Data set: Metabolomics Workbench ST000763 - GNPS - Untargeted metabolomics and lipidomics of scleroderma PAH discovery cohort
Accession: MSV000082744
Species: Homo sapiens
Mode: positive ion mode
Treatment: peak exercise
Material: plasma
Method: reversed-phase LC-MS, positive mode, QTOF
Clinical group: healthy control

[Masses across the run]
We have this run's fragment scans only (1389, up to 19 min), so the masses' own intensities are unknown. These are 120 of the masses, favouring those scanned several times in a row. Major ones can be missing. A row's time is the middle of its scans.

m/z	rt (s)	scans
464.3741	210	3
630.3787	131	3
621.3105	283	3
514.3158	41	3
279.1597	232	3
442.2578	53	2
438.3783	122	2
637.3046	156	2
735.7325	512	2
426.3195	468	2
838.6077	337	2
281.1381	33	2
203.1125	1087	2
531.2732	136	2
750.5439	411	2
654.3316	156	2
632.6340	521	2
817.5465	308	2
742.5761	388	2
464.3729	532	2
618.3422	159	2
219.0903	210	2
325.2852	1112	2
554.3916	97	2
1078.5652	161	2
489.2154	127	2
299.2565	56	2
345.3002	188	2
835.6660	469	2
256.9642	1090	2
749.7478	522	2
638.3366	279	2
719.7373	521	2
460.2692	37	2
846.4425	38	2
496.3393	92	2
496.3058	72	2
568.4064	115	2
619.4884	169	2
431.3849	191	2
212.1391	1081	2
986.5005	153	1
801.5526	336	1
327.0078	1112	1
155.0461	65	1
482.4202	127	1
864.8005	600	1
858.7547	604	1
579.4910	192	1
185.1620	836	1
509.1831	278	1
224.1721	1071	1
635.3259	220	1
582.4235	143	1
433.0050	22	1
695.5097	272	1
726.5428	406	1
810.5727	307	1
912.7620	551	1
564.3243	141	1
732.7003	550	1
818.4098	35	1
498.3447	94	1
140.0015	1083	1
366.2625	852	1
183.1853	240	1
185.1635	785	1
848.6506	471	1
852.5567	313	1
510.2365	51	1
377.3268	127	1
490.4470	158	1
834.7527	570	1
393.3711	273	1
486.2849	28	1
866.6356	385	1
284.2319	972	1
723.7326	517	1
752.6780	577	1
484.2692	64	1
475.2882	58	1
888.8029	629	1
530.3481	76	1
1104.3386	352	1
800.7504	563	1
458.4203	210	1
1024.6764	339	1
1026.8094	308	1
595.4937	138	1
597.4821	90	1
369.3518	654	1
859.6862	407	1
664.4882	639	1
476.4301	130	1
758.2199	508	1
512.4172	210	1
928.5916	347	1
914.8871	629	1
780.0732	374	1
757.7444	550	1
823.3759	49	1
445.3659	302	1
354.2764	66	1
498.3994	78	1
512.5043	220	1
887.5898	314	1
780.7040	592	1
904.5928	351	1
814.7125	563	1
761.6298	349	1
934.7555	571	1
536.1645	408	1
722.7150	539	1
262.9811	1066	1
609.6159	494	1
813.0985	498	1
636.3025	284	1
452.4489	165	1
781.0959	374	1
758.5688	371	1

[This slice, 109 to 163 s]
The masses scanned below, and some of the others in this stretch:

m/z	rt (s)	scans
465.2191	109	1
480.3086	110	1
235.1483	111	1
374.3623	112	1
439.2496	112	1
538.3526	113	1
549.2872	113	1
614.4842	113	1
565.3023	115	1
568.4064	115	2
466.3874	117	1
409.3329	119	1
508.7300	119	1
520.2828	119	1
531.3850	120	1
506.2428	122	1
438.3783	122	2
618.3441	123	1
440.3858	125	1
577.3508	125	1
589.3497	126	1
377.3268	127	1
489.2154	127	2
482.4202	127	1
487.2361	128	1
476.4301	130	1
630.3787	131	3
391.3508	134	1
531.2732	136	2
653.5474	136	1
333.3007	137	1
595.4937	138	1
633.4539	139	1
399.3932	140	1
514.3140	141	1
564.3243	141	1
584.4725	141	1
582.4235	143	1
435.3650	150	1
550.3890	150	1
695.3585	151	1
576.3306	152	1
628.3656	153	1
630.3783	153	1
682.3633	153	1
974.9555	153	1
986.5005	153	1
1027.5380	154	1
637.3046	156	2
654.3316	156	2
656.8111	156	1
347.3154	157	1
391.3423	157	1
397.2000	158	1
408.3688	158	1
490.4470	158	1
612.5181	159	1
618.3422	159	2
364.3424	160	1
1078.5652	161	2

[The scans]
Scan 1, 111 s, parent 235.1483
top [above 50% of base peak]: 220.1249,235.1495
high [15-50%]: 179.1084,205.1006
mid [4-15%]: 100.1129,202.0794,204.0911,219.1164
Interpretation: Best ion formula, uncertain: C18H19+.
Assigned peaks:
  235.1495 C18H19+ precursor
  220.1249 C17H16+•
  219.1164 C17H15+
  205.1006 C16H13+

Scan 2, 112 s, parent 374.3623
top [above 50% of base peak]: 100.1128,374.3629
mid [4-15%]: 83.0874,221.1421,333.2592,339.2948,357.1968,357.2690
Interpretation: Best ion formula, uncertain: C22H48NO3+. A better scan would help confirm this.
Assigned peaks:
  374.3629 C22H48NO3+ precursor
  100.1128 C6H14N+

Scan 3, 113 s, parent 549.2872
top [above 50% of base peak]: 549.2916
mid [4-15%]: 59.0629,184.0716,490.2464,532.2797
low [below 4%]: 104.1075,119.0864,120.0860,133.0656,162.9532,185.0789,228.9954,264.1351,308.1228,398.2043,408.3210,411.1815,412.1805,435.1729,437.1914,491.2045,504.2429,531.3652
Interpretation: Fragments with one fitting formula: 119.0864 C9H11+, 104.1075 C5H14NO+.

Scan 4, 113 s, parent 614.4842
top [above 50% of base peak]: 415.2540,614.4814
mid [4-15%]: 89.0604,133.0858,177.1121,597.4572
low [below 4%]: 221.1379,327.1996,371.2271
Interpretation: Ion C31H68NO10+, likely [M+NH4]+ of C31H64O10; structure open.
Assigned peaks:
  614.4814 C31H68NO10+ precursor
  597.4572 C31H65O10+
  415.2540 C18H39O10+
  371.2271 C16H35O9+
  221.1379 C10H21O5+
  177.1121 C8H17O4+
  133.0858 C6H13O3+
  89.0604 C4H9O2+
Chance of each structure for C31H64O10 [M+NH4]+:
  5% CCCCCCCCCCCCCOCCOCCOCCOCCOCCOCCOCCOCCOCCO
  5% CCCCCCCC(CCCCC)OCCOCCOCCOCCOCCOCCOCCOCCOCCO
  3% CCCCCCCCCCCC(C)OCCOCCOCCOCCOCCOCCOCCOCCOCCO (in silico)
  87% none of these

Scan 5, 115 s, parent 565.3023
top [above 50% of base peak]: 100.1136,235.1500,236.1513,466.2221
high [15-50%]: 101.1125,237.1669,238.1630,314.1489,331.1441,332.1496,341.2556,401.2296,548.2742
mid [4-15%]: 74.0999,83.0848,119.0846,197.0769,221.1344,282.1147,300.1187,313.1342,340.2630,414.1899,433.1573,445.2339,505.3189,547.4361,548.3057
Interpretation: Precursor loses NH3 to 548.2742. Fragments with one fitting formula: 83.0848 C6H11+.

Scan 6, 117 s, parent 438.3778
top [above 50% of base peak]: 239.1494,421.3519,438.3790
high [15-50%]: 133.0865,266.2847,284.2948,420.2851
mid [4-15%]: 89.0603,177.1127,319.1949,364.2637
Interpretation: Ion C23H52NO6+, likely [M+NH4]+ of C23H48O6; structure open. A better scan would help confirm this.
Assigned peaks:
  438.3790 C23H52NO6+ precursor
  421.3519 C23H49O6+
  239.1494 C10H23O6+
Chance of each structure for C23H48O6 [M+NH4]+:
  41% 2-[2-[2-[2-(2-tridecoxyethoxy)ethoxy]ethoxy]ethoxy]ethanol, CCCCCCCCCCCCCOCCOCCOCCOCCOCCO
  59% none of these

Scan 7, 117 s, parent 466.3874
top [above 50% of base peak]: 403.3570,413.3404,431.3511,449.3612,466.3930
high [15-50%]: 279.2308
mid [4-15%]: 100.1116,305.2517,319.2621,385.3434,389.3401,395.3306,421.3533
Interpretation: Precursor loses NH3 to 449.3612, H2O + NH3 to 431.3511. Tentative formulas, best first: C28H52NO4+ 0.86. Under C28H52NO4+: assigned ions: 449.3612 C28H49O4+, 431.3511 C28H47O3+, 413.3404 C28H45O2+, 403.3570 C27H47O2+, 395.3306 C28H43O+, 389.3401 C26H45O2+, 319.2621 C21H35O2+, 279.2308 C18H31O2+. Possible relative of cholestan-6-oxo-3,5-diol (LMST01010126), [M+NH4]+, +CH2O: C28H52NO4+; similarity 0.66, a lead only.

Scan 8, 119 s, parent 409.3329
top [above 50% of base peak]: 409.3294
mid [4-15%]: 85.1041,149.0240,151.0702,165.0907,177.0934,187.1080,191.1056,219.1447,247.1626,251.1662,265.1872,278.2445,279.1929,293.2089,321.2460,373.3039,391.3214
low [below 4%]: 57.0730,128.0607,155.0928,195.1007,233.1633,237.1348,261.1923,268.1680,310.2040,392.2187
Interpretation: Best ion formula, uncertain: C25H45O4+. A better scan would help confirm this.

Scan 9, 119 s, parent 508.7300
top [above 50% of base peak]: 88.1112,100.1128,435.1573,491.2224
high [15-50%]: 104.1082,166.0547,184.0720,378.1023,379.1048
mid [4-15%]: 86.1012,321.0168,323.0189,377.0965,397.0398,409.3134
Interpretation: Fragments with one fitting formula: 100.1128 C6H14N+, 88.1112 C5H14N+.

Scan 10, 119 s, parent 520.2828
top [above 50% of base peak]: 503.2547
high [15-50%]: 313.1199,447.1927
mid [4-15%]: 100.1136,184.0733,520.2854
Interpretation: Tentative formulas, best first: C30H38N3O5+ 0.09.

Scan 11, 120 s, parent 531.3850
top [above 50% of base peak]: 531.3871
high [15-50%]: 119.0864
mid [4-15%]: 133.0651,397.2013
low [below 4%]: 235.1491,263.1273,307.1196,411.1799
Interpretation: Ion C27H56NaO8+, likely [M+Na]+ of C27H56O8; structure open. Class: Organooxygen compounds. This ion alone may not settle the call.
Assigned peaks:
  531.3871 C27H56NaO8+ precursor
  133.0651 C9H9O+
  119.0864 C9H11+

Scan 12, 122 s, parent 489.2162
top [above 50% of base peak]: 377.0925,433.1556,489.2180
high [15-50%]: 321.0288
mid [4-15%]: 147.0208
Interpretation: Best ion formula, uncertain: C23H39O7P2+. This ion alone may not settle the call.
Assigned peaks:
  489.2180 C23H39O7P2+ precursor
  433.1556 C19H31O7P2+
  377.0925 C15H23O7P2+
  321.0288 C11H15O7P2+
  147.0208 C5H8O3P+

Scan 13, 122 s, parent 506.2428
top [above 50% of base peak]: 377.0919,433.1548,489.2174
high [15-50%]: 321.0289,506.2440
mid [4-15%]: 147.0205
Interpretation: Ion C23H42NO7P2+, likely [M+NH4]+ of C23H38O7P2; structure open.
Assigned peaks:
  506.2440 C23H42NO7P2+ precursor
  489.2174 C23H39O7P2+
  433.1548 C19H31O7P2+
  377.0919 C15H23O7P2+
  321.0289 C11H15O7P2+
  147.0205 C5H8O3P+
Chance of each structure for C23H38O7P2 [M+NH4]+:
  18% CC(C)(C)c1cc(C(C)(C)C)c(OP2OCC3(CO2)COP(=O)(O)OC3)c(C(C)(C)C)c1 (in silico)
  82% none of these

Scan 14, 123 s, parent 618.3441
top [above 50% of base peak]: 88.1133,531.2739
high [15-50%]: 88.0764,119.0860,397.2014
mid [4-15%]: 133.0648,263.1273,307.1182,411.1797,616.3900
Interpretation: Fragments with one fitting formula: 119.0860 C9H11+, 88.0764 C4H10NO+.

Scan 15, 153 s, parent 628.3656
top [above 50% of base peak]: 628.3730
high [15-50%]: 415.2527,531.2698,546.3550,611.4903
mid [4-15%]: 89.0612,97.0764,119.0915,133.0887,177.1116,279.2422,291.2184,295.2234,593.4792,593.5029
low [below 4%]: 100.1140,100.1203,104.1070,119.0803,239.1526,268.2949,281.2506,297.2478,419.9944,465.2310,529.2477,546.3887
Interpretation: Fragments with one fitting formula: 104.1070 C5H14NO+, 97.0764 C5H9N2+.

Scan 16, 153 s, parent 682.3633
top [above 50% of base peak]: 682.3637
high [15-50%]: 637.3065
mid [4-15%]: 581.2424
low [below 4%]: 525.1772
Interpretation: Precursor loses C2H7N to 637.3065. Tentative formulas, best first: C35H56NO10S+ 0.12.

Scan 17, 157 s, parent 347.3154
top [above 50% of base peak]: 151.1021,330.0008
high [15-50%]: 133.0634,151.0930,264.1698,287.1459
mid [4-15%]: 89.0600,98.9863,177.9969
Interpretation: Composition C20H43O4+; not identified further. A better scan would help confirm this.

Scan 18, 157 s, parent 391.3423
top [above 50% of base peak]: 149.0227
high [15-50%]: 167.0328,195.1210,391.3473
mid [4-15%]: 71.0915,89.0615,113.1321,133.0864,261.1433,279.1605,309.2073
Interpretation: Composition C22H47O5+; not identified further. A better scan would help confirm this.

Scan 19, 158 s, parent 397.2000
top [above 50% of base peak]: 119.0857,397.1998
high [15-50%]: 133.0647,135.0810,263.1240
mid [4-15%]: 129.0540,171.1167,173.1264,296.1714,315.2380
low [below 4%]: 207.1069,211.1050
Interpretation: Composition C24H29O5+; not identified further. A better scan would help confirm this.
Assigned peaks:
  397.1998 C24H29O5+ precursor
  171.1167 C13H15+
  135.0810 C9H11O+
  133.0647 C9H9O+
  129.0540 C6H9O3+
  119.0857 C9H11+

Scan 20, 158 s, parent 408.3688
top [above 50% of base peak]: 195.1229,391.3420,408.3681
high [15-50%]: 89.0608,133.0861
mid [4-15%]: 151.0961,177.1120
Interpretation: [M+NH4]+ of C22H46O5; a weak lead is 2-[2-[2-(2-tetradecoxyethoxy)ethoxy]ethoxy]ethanol, CCCCCCCCCCCCCCOCCOCCOCCOCCO or something close to it. Class: Organooxygen compounds.
Assigned peaks:
  408.3681 C22H50NO5+ precursor
  391.3420 C22H47O5+
  195.1229 C8H19O5+
  151.0961 C6H15O4+

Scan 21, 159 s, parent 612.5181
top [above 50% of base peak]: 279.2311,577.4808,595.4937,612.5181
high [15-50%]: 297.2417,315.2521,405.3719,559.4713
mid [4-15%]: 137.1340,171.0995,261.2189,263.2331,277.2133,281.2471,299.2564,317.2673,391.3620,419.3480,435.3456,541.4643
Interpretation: Ion C36H70NO6+, likely [M+NH4]+ of C36H66O6; structure open.
Assigned peaks:
  612.5181 C36H70NO6+ precursor
  595.4937 C36H67O6+
  577.4808 C36H65O5+
  559.4713 C36H63O4+
  541.4643 C36H61O3+
  405.3719 C27H49O2+
  317.2673 C18H37O4+
  315.2521 C18H35O4+
  297.2417 C18H33O3+
  281.2471 C18H33O2+
  279.2311 C18H31O2+

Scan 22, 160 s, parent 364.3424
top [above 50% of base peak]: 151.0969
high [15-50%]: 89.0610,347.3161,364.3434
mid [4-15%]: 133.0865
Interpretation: Likely 2-[2-(2-tetradecoxyethoxy)ethoxy]ethanol, CCCCCCCCCCCCCCOCCOCCOCCO or a close isomer (C20H42O4, [M+NH4]+). Class: Organooxygen compounds.
Assigned peaks:
  364.3434 C20H46NO4+ precursor
  347.3161 C20H43O4+
  151.0969 C6H15O4+

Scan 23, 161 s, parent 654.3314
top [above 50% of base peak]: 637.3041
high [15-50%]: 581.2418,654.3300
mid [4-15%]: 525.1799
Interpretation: [M+NH4]+ of C33H50O8P2; best candidate, uncertain: CC(C)(C)c1ccc(OP2(=O)OCC3(CO2)COP(=O)(Oc2ccc(C(C)(C)C)cc2C(C)(C)C)OC3)c(C(C)(C)C)c1.
Assigned peaks:
  654.3300 C33H54NO8P2+ precursor
  637.3041 C33H51O8P2+
  581.2418 C29H43O8P2+
  525.1799 C25H35O8P2+
Chance of each structure for C33H50O8P2 [M+NH4]+:
  63% CC(C)(C)c1ccc(OP2(=O)OCC3(CO2)COP(=O)(Oc2ccc(C(C)(C)C)cc2C(C)(C)C)OC3)c(C(C)(C)C)c1
  37% none of these

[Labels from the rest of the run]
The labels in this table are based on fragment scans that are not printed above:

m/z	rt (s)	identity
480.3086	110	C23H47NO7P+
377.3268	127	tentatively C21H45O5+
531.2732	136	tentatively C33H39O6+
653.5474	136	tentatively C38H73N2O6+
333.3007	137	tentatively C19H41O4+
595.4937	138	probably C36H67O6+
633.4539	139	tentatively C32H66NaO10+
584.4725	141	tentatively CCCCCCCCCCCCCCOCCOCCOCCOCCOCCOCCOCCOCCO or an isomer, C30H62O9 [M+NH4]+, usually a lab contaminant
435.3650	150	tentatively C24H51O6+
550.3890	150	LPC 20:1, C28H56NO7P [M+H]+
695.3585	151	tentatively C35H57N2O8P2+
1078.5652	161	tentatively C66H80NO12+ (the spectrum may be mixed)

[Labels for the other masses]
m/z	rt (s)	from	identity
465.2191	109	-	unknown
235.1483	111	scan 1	tentatively C18H19+
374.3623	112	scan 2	tentatively C22H48NO3+
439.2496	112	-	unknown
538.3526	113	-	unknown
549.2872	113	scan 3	unknown
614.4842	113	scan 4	probably C31H64O10 [M+NH4]+
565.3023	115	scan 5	unknown
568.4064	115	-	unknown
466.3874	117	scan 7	unknown
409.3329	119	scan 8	tentatively C25H45O4+
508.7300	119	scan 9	unknown
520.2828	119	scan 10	unknown
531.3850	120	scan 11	probably C27H56O8 [M+Na]+
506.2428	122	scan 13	probably C23H38O7P2 [M+NH4]+
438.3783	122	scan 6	probably C23H48O6 [M+NH4]+
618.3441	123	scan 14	unknown
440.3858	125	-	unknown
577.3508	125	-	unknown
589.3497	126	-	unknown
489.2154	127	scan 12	tentatively C23H39O7P2+
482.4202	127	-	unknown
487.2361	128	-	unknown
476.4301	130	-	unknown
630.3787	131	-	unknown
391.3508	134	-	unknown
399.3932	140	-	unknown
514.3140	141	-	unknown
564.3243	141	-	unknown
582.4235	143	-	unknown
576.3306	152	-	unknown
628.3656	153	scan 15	unknown
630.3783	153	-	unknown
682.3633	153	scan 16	unknown
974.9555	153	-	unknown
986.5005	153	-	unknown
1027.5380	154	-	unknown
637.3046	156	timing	probably [M+H]+ of the molecule that gives 654.3316 (C33H50O8P2), usually a lab contaminant
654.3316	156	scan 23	tentatively CC(C)(C)c1ccc(OP2(=O)OCC3(CO2)COP(=O)(Oc2ccc(C(C)(C)C)cc2C(C)(C)C)OC3)c(C(C)(C)C)c1, C33H50O8P2 [M+NH4]+, usually a lab contaminant
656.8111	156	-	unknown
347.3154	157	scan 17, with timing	probably [M+H]+ of the molecule that gives 364.3424 (likely 2-[2-(2-tetradecoxyethoxy)ethoxy]ethanol or an isomer), usually a lab contaminant
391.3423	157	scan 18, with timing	probably [M+H]+ of the molecule that gives 408.3688 (C22H46O5), usually a lab contaminant
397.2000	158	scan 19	probably C24H29O5+
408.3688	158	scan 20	tentatively 2-[2-[2-(2-tetradecoxyethoxy)ethoxy]ethoxy]ethanol or an isomer, C22H46O5 [M+NH4]+, usually a lab contaminant
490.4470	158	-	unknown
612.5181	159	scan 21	probably C36H66O6 [M+NH4]+
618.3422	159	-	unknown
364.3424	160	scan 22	likely 2-[2-(2-tetradecoxyethoxy)ethoxy]ethanol or an isomer, C20H42O4 [M+NH4]+, usually a lab contaminant

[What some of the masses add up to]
- At 156 s, 2 masses probably come from one molecule, tentatively CC(C)(C)c1ccc(OP2(=O)OCC3(CO2)COP(=O)(Oc2ccc(C(C)(C)C)cc2C(C)(C)C)OC3)c(C(C)(C)C)c1 (C33H50O8P2), usually a lab contaminant: 654.3316 [M+NH4]+ and 637.3046 [M+H]+.
- At 158 s, 2 masses probably come from one molecule, tentatively 2-[2-[2-(2-tetradecoxyethoxy)ethoxy]ethoxy]ethanol or an isomer (C22H46O5), usually a lab contaminant: 408.3688 [M+NH4]+ and 391.3423 [M+H]+.
- At 160 s, 2 masses probably come from one molecule, likely 2-[2-(2-tetradecoxyethoxy)ethoxy]ethanol or an isomer (C20H42O4), usually a lab contaminant: 364.3424 [M+NH4]+ and 347.3154 [M+H]+.